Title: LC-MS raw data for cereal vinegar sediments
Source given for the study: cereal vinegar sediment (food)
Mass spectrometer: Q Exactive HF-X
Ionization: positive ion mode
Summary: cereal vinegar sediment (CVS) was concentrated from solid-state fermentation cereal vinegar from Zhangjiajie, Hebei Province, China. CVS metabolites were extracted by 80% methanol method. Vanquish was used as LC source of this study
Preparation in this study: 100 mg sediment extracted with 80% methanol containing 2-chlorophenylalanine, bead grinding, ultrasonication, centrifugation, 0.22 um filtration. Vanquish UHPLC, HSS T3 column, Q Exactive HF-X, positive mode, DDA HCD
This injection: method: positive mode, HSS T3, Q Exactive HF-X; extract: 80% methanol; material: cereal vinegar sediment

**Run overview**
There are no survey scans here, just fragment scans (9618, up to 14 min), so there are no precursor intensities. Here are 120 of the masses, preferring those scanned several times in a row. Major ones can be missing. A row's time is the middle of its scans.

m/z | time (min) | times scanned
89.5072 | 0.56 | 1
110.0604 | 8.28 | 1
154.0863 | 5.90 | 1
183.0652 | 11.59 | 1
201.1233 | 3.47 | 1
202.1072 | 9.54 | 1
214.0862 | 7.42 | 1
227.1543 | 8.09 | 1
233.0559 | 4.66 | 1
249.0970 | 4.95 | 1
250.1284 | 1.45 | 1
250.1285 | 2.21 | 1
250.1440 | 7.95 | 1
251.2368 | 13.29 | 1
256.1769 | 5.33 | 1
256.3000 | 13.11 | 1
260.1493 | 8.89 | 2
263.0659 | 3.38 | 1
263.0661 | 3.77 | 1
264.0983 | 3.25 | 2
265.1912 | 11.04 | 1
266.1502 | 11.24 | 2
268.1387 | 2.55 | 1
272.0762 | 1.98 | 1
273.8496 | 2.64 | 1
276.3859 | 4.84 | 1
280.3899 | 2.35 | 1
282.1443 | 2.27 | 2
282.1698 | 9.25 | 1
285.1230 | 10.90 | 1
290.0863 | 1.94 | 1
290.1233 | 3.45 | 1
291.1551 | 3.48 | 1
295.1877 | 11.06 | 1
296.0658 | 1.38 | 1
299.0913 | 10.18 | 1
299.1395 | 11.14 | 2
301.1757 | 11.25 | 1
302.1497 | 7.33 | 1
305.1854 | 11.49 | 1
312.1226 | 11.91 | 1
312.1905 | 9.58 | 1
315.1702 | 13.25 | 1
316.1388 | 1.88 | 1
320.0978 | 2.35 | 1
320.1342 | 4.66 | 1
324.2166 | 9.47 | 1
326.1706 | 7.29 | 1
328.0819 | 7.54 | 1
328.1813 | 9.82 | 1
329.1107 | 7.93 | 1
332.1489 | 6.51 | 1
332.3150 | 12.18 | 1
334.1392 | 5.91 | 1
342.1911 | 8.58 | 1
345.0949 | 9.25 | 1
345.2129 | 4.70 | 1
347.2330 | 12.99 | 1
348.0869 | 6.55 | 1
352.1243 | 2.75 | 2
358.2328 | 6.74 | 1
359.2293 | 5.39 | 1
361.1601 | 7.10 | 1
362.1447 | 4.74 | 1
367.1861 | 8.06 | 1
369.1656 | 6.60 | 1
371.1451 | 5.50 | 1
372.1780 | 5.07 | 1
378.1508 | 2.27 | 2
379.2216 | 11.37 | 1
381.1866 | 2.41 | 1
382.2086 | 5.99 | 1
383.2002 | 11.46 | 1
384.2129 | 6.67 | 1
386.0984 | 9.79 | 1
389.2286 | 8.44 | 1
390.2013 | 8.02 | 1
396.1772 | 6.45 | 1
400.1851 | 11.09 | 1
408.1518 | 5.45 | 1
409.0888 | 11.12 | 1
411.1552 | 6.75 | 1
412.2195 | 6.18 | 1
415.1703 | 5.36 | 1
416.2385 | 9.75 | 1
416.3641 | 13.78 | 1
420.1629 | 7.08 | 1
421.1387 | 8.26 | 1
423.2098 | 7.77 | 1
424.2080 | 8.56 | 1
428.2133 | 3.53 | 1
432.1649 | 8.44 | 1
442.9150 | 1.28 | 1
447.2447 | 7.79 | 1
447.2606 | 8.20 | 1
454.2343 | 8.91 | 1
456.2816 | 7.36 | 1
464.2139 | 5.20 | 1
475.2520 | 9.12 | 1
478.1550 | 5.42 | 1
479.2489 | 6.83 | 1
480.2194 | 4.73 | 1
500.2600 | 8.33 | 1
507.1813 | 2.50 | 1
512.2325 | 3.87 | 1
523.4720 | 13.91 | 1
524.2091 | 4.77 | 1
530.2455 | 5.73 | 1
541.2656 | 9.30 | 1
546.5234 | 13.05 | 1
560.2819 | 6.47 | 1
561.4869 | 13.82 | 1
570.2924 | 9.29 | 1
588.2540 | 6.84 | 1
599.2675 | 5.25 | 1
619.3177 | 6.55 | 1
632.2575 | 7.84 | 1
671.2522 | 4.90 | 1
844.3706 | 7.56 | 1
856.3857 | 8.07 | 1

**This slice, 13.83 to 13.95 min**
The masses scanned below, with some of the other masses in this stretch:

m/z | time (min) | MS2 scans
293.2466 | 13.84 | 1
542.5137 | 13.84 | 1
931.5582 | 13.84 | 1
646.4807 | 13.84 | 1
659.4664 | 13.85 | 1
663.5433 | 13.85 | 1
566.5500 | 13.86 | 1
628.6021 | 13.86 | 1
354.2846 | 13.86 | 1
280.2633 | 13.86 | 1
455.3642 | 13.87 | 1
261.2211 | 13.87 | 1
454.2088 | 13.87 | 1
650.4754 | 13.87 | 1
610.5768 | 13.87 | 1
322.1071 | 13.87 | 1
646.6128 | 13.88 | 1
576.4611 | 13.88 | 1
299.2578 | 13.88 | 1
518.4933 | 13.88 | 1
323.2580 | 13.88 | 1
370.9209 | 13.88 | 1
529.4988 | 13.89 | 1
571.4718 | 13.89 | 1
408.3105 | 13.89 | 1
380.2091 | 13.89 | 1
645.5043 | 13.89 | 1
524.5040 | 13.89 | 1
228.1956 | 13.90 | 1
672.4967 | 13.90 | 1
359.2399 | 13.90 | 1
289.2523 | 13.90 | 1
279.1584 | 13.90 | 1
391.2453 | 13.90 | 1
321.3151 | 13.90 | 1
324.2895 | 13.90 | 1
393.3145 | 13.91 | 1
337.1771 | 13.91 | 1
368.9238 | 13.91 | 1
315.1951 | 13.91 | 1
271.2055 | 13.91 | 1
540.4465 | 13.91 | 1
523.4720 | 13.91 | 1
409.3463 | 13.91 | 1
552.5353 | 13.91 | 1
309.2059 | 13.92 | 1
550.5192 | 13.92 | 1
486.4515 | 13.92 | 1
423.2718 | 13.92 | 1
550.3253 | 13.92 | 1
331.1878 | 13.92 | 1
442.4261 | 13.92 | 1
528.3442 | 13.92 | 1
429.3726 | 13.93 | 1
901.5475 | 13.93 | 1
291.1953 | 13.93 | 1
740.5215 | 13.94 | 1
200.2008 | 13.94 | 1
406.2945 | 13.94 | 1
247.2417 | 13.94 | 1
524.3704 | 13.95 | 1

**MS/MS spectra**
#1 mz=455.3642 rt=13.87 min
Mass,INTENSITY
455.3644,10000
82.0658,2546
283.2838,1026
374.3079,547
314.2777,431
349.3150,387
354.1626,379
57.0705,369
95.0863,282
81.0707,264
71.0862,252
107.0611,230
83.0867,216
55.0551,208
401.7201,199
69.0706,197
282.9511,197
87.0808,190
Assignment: By mass alone: 107.0611 C6H7N2+, 95.0863 C7H11+, 87.0808 C5H11O+, 82.0658 C5H8N+, 81.0707 C6H9+, 71.0862 C5H11+, 69.0706 C5H9+, 57.0705 C4H9+, 55.0551 C4H7+.

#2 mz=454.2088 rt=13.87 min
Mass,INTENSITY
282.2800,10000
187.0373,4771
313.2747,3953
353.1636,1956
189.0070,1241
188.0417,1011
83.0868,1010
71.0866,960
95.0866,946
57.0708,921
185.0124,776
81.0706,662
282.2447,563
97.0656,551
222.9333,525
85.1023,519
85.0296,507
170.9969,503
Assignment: By mass alone: 97.0656 C6H9O+, 81.0706 C6H9+.

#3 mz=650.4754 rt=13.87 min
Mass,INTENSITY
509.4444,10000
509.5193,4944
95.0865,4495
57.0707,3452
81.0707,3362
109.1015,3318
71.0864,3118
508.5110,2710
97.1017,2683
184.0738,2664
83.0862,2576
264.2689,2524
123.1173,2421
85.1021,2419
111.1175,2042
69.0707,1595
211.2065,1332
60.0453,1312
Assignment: Ion formula C34H69NO8P+; adduct and structure open. Likely class: Glycerophospholipids.
Fragment ions: 508.5110 C33H66NO2+; 264.2689 C18H34N+; 211.2065 C14H27O+; 184.0738 C5H15NO4P+; 123.1173 C9H15+; 111.1175 C8H15+; 109.1015 C8H13+; 97.1017 C7H13+; 95.0865 C7H11+; 85.1021 C6H13+; 83.0862 C6H11+; 81.0707 C6H9+; 71.0864 C5H11+; 69.0707 C5H9+; 60.0453 C2H6NO+; 57.0707 C4H9+

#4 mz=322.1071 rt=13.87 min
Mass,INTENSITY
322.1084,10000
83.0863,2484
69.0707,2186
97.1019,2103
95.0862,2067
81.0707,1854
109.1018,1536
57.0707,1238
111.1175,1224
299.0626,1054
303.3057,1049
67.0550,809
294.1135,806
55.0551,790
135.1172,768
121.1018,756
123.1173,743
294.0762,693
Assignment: Precursor ion composition C19H16NO4+; no structure assigned.
Fragment ions: 322.1084 precursor; 294.1135 C18H16NO3+ loss of CO; 81.0707 C6H9+; 69.0707 C5H9+; 67.0550 C5H7+; 55.0551 C4H7+

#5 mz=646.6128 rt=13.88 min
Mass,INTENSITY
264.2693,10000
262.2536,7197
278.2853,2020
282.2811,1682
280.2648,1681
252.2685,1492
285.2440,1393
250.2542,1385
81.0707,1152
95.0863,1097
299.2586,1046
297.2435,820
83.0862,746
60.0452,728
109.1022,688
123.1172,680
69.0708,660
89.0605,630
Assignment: Fragments are those of a ceramide. Mass fits Cer 42:3;O2, C42H79NO3, as [M+H]+.
Fragment ions: 299.2586 C18H35O3+; 297.2435 C18H33O3+; 285.2440 C17H33O3+; 282.2811 C18H36NO+; 280.2648 C18H34NO+; 278.2853 C19H36N+; 264.2693 C18H34N+; 262.2536 C18H32N+; 250.2542 C17H32N+; 123.1172 C9H15+; 109.1022 C8H13+; 95.0863 C7H11+; 83.0862 C6H11+; 81.0707 C6H9+; 69.0708 C5H9+; 60.0452 C2H6NO+

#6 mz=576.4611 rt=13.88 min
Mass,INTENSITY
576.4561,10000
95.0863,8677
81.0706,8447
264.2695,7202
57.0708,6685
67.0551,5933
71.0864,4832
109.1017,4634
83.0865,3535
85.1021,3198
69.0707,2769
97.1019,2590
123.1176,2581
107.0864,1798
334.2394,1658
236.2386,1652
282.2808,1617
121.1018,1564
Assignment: Tentative formulas, best first: C35H62NO5+ 0.88. Under C35H62NO5+: assigned ions: 334.2394 C20H32NO3+, 282.2808 C18H36NO+, 264.2695 C18H34N+, 236.2386 C16H30N+, 123.1176 C9H15+, 121.1018 C9H13+, 109.1017 C8H13+, 107.0864 C8H11+, 97.1019 C7H13+, 95.0863 C7H11+, 85.1021 C6H13+, 83.0865 C6H11+, 81.0706 C6H9+, 71.0864 C5H11+, 69.0707 C5H9+, 67.0551 C5H7+, 57.0708 C4H9+.

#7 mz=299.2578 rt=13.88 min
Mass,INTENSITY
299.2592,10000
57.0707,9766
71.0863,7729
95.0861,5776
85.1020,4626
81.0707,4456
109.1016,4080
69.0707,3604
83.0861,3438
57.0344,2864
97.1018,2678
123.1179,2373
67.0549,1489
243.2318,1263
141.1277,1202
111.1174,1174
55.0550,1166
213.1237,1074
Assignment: Ion formula C18H35O3+; adduct and structure open.
Fragment ions: 299.2592 precursor; 141.1277 C9H17O+; 123.1179 C9H15+; 111.1174 C8H15+; 109.1016 C8H13+; 97.1018 C7H13+; 95.0861 C7H11+; 85.1020 C6H13+; 83.0861 C6H11+; 81.0707 C6H9+; 71.0863 C5H11+; 69.0707 C5H9+; 67.0549 C5H7+; 57.0707 C4H9+; 57.0344 C3H5O+; 55.0550 C4H7+

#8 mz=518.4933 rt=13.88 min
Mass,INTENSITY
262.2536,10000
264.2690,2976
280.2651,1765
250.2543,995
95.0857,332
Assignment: Likely formula C34H65NO3 ([M+H-H2O]+, ion C34H64NO2+).
Fragment ions: 280.2651 C18H34NO+; 264.2690 C18H34N+; 262.2536 C18H32N+; 250.2543 C17H32N+

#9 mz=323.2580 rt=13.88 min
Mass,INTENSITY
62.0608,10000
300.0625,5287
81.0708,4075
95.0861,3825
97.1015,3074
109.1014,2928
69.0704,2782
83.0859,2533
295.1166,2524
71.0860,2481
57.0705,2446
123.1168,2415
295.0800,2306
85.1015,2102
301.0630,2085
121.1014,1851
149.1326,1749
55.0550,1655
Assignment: Ion formula probably C20H35O3+.
Fragment ions: 149.1326 C11H17+; 123.1168 C9H15+; 121.1014 C9H13+; 109.1014 C8H13+; 97.1015 C7H13+; 95.0861 C7H11+; 85.1015 C6H13+; 83.0859 C6H11+; 81.0708 C6H9+; 71.0860 C5H11+; 69.0704 C5H9+; 57.0705 C4H9+; 55.0550 C4H7+

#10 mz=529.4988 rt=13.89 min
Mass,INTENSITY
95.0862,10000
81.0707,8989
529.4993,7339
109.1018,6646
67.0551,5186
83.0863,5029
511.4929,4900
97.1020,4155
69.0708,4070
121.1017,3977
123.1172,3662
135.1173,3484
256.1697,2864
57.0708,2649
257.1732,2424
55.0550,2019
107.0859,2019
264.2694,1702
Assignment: Ion formula C36H65O2+; adduct and structure open.
Fragment ions: 529.4993 precursor; 135.1173 C10H15+; 123.1172 C9H15+; 121.1017 C9H13+; 109.1018 C8H13+; 107.0859 C8H11+; 97.1020 C7H13+; 95.0862 C7H11+; 83.0863 C6H11+; 81.0707 C6H9+; 69.0708 C5H9+; 67.0551 C5H7+; 57.0708 C4H9+; 55.0550 C4H7+

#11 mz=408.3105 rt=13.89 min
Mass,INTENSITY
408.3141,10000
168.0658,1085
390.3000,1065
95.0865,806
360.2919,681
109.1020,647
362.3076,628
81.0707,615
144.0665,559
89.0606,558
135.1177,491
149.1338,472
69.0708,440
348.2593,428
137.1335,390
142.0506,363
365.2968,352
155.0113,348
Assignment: Likely formula C24H41NO4 ([M+H]+, ion C24H42NO4+).
Fragment ions: 408.3141 precursor; 362.3076 C23H40NO2+ loss of CH2O2; 360.2919 C23H38NO2+ loss of CH4O2; 168.0658 C8H10NO3+; 149.1338 C11H17+; 144.0665 C6H10NO3+; 142.0506 C6H8NO3+; 137.1335 C10H17+; 135.1177 C10H15+; 109.1020 C8H13+; 95.0865 C7H11+; 81.0707 C6H9+; 69.0708 C5H9+

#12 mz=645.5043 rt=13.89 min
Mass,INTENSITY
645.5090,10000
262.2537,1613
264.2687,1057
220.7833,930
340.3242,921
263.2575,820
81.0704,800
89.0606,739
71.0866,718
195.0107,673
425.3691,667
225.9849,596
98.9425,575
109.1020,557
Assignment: A weak lead: HexCer 29:2;O2, C35H65NO8, [M+NH4]+.

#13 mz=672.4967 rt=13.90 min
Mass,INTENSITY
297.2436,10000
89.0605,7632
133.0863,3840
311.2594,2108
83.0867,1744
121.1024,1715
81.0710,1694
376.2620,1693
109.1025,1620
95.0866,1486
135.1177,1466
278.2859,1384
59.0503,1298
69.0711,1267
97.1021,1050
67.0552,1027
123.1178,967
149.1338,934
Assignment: Ion formula probably C37H71NO7P+. Likely class: Glycerophospholipids.
Fragment ions: 376.2620 C19H39NO4P+; 311.2594 C19H35O3+; 297.2436 C18H33O3+; 278.2859 C19H36N+; 149.1338 C11H17+; 135.1177 C10H15+; 123.1178 C9H15+; 121.1024 C9H13+; 109.1025 C8H13+; 97.1021 C7H13+; 95.0866 C7H11+; 83.0867 C6H11+; 81.0710 C6H9+; 69.0711 C5H9+; 67.0552 C5H7+; 59.0503 C3H7O+

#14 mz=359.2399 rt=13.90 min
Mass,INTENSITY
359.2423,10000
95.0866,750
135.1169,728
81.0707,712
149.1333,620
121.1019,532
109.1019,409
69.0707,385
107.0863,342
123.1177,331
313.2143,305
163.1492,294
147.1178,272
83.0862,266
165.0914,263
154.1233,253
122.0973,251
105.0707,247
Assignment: By mass alone: 163.1492 C12H19+, 154.1233 C9H16NO+, 149.1333 C11H17+, 147.1178 C11H15+, 135.1169 C10H15+, 123.1177 C9H15+, 122.0973 C8H12N+, 121.1019 C9H13+, 109.1019 C8H13+, 107.0863 C8H11+, 105.0707 C8H9+, 95.0866 C7H11+, 83.0862 C6H11+, 81.0707 C6H9+, 69.0707 C5H9+.

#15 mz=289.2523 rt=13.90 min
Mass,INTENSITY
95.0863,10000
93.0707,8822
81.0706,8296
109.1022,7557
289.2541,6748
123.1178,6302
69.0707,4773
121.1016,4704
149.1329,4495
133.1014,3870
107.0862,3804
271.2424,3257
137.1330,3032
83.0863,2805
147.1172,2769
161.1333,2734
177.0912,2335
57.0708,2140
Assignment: Ion formula C20H33O+; adduct and structure open.
Fragment ions: 289.2541 precursor; 271.2424 C20H31+ loss of H2O; 161.1333 C12H17+; 149.1329 C11H17+; 147.1172 C11H15+; 137.1330 C10H17+; 133.1014 C10H13+; 123.1178 C9H15+; 121.1016 C9H13+; 109.1022 C8H13+; 107.0862 C8H11+; 95.0863 C7H11+; 93.0707 C7H9+; 83.0863 C6H11+; 81.0706 C6H9+; 69.0707 C5H9+; 57.0708 C4H9+

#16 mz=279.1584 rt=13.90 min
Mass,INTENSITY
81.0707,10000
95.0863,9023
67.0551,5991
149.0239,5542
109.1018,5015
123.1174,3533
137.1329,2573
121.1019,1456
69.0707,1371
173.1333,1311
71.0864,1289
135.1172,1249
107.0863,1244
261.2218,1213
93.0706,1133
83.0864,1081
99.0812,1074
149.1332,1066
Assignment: Likely formula C16H22O4 ([M+H]+, ion C16H23O4+). This scan alone may not settle the call.
Fragment ions: 173.1333 C13H17+; 149.1332 C11H17+; 149.0239 C8H5O3+; 137.1329 C10H17+; 135.1172 C10H15+; 123.1174 C9H15+; 121.1019 C9H13+; 109.1018 C8H13+; 107.0863 C8H11+; 99.0812 C6H11O+; 95.0863 C7H11+; 93.0706 C7H9+; 83.0864 C6H11+; 81.0707 C6H9+; 71.0864 C5H11+; 69.0707 C5H9+; 67.0551 C5H7+

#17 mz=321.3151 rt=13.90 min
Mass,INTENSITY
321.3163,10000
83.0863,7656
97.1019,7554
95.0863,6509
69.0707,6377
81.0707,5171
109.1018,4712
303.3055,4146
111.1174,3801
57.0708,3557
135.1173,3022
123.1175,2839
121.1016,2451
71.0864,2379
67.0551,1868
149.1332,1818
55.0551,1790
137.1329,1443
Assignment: Ion formula C22H41O+; adduct and structure open.
Fragment ions: 321.3163 precursor; 303.3055 C22H39+ loss of H2O; 149.1332 C11H17+; 137.1329 C10H17+; 135.1173 C10H15+; 123.1175 C9H15+; 121.1016 C9H13+; 111.1174 C8H15+; 109.1018 C8H13+; 97.1019 C7H13+; 95.0863 C7H11+; 83.0863 C6H11+; 81.0707 C6H9+; 71.0864 C5H11+; 69.0707 C5H9+; 67.0551 C5H7+; 57.0708 C4H9+; 55.0551 C4H7+

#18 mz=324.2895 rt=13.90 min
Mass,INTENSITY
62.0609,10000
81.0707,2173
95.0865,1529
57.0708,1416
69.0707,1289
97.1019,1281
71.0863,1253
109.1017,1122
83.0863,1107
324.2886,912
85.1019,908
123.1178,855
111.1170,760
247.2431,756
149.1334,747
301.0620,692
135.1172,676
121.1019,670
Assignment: Level 3: NAE 18:2 | C20H37NO2 | [M+H]+.
Fragment ions: 324.2886 precursor; 247.2431 C18H31+ loss of C2H7NO2; 149.1334 C11H17+; 135.1172 C10H15+; 123.1178 C9H15+; 121.1019 C9H13+; 111.1170 C8H15+; 109.1017 C8H13+; 97.1019 C7H13+; 95.0865 C7H11+; 85.1019 C6H13+; 83.0863 C6H11+; 81.0707 C6H9+; 71.0863 C5H11+; 69.0707 C5H9+; 62.0609 C2H8NO+; 57.0708 C4H9+

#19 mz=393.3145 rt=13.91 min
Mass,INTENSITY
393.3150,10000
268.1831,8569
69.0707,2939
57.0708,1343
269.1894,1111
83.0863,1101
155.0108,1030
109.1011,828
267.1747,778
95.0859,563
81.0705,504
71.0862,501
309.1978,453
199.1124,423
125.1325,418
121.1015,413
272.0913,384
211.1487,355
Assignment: Ion formula C28H41O+; adduct and structure open.
Fragment ions: 393.3150 precursor; 268.1831 C19H24O+•; 267.1747 C19H23O+; 211.1487 C16H19+; 199.1124 C14H15O+; 125.1325 C9H17+; 121.1015 C9H13+; 109.1011 C8H13+; 95.0859 C7H11+; 83.0863 C6H11+; 81.0705 C6H9+; 71.0862 C5H11+; 69.0707 C5H9+; 57.0708 C4H9+
Candidates for C28H40O [M+H]+, with the chance of each: CC(C)C(C)C=CC(C)C1CC=C2C3=C(CCC21C)C1(C)CCC(=O)C=C1CC3 (in silico) (10%); other (90%)

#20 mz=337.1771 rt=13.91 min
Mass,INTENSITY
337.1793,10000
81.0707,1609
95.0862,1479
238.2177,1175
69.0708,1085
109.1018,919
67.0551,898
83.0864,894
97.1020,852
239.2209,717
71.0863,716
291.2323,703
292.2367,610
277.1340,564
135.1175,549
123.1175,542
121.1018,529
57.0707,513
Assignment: Likely formula C20H26O3 ([M+Na]+, ion C20H26NaO3+).
Fragment ions: 337.1793 precursor; 135.1175 C10H15+; 123.1175 C9H15+; 121.1018 C9H13+; 109.1018 C8H13+; 97.1020 C7H13+; 95.0862 C7H11+; 83.0864 C6H11+; 81.0707 C6H9+; 71.0863 C5H11+; 69.0708 C5H9+; 67.0551 C5H7+; 57.0707 C4H9+

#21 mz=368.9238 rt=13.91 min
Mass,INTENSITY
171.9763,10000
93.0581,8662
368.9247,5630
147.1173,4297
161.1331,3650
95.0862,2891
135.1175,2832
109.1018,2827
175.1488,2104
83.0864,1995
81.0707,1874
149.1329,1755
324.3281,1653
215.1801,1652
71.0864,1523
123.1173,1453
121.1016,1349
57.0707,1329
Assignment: [M+H]+ of C13H10Br2N2O; a weak lead is 1,3-bis(4-bromophenyl)urea, O=C(Nc1ccc(Br)cc1)Nc1ccc(Br)cc1 or something close to it.

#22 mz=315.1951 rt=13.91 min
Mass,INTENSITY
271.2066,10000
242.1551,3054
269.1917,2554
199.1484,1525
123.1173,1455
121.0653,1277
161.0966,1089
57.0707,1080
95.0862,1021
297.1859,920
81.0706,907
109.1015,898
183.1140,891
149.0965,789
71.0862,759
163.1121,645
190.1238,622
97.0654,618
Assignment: Ion formula C20H27O3+; adduct and structure open.
Fragment ions: 297.1859 C20H25O2+ loss of H2O; 271.2066 C19H27O+ loss of CO2; 269.1917 C19H25O+ loss of CH2O2; 199.1484 C15H19+; 163.1121 C11H15O+; 161.0966 C11H13O+; 149.0965 C10H13O+; 123.1173 C9H15+; 121.0653 C8H9O+; 109.1015 C8H13+; 97.0654 C6H9O+; 95.0862 C7H11+; 81.0706 C6H9+; 71.0862 C5H11+; 57.0707 C4H9+

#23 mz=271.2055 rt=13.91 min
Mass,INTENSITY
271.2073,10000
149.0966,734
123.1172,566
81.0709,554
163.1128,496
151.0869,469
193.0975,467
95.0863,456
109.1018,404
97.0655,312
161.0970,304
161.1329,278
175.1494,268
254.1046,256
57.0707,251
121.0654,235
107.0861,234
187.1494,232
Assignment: Ion formula C19H27O+; adduct and structure open.
Fragment ions: 271.2073 precursor; 187.1494 C14H19+ loss of C5H8O; 175.1494 C13H19+ loss of C6H8O; 163.1128 C11H15O+; 161.1329 C12H17+; 161.0970 C11H13O+; 149.0966 C10H13O+; 123.1172 C9H15+; 121.0654 C8H9O+; 109.1018 C8H13+; 107.0861 C8H11+; 97.0655 C6H9O+; 95.0863 C7H11+; 81.0709 C6H9+; 57.0707 C4H9+

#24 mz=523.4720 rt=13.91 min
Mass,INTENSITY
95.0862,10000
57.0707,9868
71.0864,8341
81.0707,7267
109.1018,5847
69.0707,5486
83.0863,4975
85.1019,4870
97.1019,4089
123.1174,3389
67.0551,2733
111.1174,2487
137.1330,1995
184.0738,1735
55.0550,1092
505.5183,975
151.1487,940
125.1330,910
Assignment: Likely formula C33H64O5 ([M+H-H2O]+, ion C33H63O4+). Likely class: Glycerolipids.
Fragment ions: 151.1487 C11H19+; 137.1330 C10H17+; 125.1330 C9H17+; 123.1174 C9H15+; 111.1174 C8H15+; 109.1018 C8H13+; 97.1019 C7H13+; 95.0862 C7H11+; 85.1019 C6H13+; 83.0863 C6H11+; 81.0707 C6H9+; 71.0864 C5H11+; 69.0707 C5H9+; 67.0551 C5H7+; 57.0707 C4H9+; 55.0550 C4H7+

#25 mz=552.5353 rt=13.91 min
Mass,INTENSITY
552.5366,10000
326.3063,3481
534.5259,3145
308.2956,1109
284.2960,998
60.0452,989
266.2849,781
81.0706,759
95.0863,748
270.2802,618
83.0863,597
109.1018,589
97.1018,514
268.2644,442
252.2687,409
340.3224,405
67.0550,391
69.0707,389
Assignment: Ion formula C35H70NO3+; adduct and structure open.
Fragment ions: 552.5366 precursor; 534.5259 C35H68NO2+ loss of H2O; 340.3224 C21H42NO2+; 326.3063 C20H40NO2+; 308.2956 C20H38NO+; 284.2960 C18H38NO+; 270.2802 C17H36NO+; 268.2644 C17H34NO+; 266.2849 C18H36N+; 109.1018 C8H13+; 97.1018 C7H13+; 95.0863 C7H11+; 83.0863 C6H11+; 81.0706 C6H9+; 69.0707 C5H9+; 67.0550 C5H7+; 60.0452 C2H6NO+

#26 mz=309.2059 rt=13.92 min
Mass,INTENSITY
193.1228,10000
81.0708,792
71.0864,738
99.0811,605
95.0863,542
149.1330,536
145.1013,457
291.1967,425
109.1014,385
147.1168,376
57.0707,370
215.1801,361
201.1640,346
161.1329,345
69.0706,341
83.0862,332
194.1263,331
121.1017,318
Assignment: Likely formula C18H28O4 ([M+H]+, ion C18H29O4+). This scan alone may not settle the call.
Fragment ions: 291.1967 C18H27O3+ loss of H2O; 193.1228 C12H17O2+; 149.1330 C11H17+; 145.1013 C11H13+; 99.0811 C6H11O+; 95.0863 C7H11+; 81.0708 C6H9+; 71.0864 C5H11+

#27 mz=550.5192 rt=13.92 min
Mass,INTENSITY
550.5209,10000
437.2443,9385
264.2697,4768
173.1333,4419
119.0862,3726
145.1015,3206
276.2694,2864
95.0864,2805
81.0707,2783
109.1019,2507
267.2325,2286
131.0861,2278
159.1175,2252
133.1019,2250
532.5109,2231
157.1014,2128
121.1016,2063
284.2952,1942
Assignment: Level 3: Cer 35:2;O2 | C35H67NO3 | [M+H]+.
Fragment ions: 550.5209 precursor; 532.5109 C35H66NO2+ loss of H2O; 284.2952 C18H38NO+; 276.2694 C19H34N+; 267.2325 C17H31O2+; 264.2697 C18H34N+; 173.1333 C13H17+; 159.1175 C12H15+; 157.1014 C12H13+; 145.1015 C11H13+; 133.1019 C10H13+; 131.0861 C10H11+; 121.1016 C9H13+; 119.0862 C9H11+; 109.1019 C8H13+; 95.0864 C7H11+; 81.0707 C6H9+

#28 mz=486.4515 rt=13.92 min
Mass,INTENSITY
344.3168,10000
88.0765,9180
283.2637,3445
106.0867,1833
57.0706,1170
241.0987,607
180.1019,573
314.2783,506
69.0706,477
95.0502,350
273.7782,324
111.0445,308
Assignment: Ion formula probably C29H60NO4+.
Fragment ions: 344.3168 C20H42NO3+; 283.2637 C18H35O2+; 106.0867 C4H12NO2+; 88.0765 C4H10NO+; 69.0706 C5H9+; 57.0706 C4H9+

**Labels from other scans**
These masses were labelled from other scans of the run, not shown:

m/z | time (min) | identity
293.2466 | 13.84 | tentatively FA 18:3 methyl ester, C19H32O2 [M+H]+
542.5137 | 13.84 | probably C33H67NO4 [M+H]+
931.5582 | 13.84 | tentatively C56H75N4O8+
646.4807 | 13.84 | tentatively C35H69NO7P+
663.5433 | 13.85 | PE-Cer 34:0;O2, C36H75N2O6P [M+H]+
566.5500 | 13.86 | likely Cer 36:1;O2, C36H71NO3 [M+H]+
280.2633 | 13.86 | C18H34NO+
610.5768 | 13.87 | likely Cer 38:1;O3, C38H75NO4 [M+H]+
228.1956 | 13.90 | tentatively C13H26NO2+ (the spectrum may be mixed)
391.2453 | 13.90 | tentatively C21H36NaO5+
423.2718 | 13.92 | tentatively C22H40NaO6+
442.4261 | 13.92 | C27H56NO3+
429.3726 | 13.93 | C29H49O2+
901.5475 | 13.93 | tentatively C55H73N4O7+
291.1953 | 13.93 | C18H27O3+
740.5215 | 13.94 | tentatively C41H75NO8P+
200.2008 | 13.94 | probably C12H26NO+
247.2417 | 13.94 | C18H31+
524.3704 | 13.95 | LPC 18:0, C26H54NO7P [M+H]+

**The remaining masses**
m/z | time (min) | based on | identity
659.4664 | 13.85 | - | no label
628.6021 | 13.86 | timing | probably [M+H-H2O]+ of the molecule that gives 646.6128 (Cer 42:3;O2)
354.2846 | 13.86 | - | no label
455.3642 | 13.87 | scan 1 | no label
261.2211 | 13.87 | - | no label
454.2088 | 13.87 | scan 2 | no label
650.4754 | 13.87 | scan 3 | C34H69NO8P+
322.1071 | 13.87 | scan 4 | C19H16NO4+
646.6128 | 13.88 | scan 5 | Cer 42:3;O2, C42H79NO3 [M+H]+
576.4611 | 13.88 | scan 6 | no label
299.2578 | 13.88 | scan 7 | C18H35O3+
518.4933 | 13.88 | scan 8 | probably C34H65NO3 [M+H-H2O]+
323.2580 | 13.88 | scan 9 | tentatively C20H35O3+
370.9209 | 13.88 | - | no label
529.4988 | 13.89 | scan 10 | C36H65O2+
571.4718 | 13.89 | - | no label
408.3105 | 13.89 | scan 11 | probably C24H41NO4 [M+H]+
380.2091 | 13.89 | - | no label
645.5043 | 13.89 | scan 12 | tentatively HexCer 29:2;O2, C35H65NO8 [M+NH4]+
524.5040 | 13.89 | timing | probably [M+H-H2O]+ of the molecule that gives 542.5137 (C33H67NO4)
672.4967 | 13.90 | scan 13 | tentatively C37H71NO7P+
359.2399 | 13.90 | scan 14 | no label
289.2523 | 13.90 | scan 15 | C20H33O+
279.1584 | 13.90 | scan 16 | probably C16H22O4 [M+H]+
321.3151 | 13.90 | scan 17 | C22H41O+
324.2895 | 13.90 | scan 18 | NAE 18:2, C20H37NO2 [M+H]+
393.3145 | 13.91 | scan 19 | C28H41O+
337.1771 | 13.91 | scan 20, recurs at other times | probably C20H26O3 [M+Na]+ (perhaps background, or a peak's tail)
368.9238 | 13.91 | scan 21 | tentatively 1,3-bis(4-bromophenyl)urea or an isomer, C13H10Br2N2O [M+H]+
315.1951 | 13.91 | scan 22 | C20H27O3+
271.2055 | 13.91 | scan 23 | C19H27O+
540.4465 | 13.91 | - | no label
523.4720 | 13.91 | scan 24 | probably C33H64O5 [M+H-H2O]+
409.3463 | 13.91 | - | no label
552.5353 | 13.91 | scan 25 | C35H70NO3+
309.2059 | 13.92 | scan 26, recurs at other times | probably C18H28O4 [M+H]+ (perhaps background, or a peak's tail)
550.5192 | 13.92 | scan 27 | Cer 35:2;O2, C35H67NO3 [M+H]+
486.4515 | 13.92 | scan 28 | tentatively C29H60NO4+
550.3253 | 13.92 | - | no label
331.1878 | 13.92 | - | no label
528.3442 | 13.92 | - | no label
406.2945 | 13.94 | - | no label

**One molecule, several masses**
- At 13.84 min, 2 masses probably come from one molecule, C33H67NO4: 542.5137 [M+H]+ and 524.5040 [M+H-H2O]+.
- At 13.88 min, 2 masses probably come from one molecule, Cer 42:3;O2 (C42H79NO3): 646.6128 [M+H]+ and 628.6021 [M+H-H2O]+.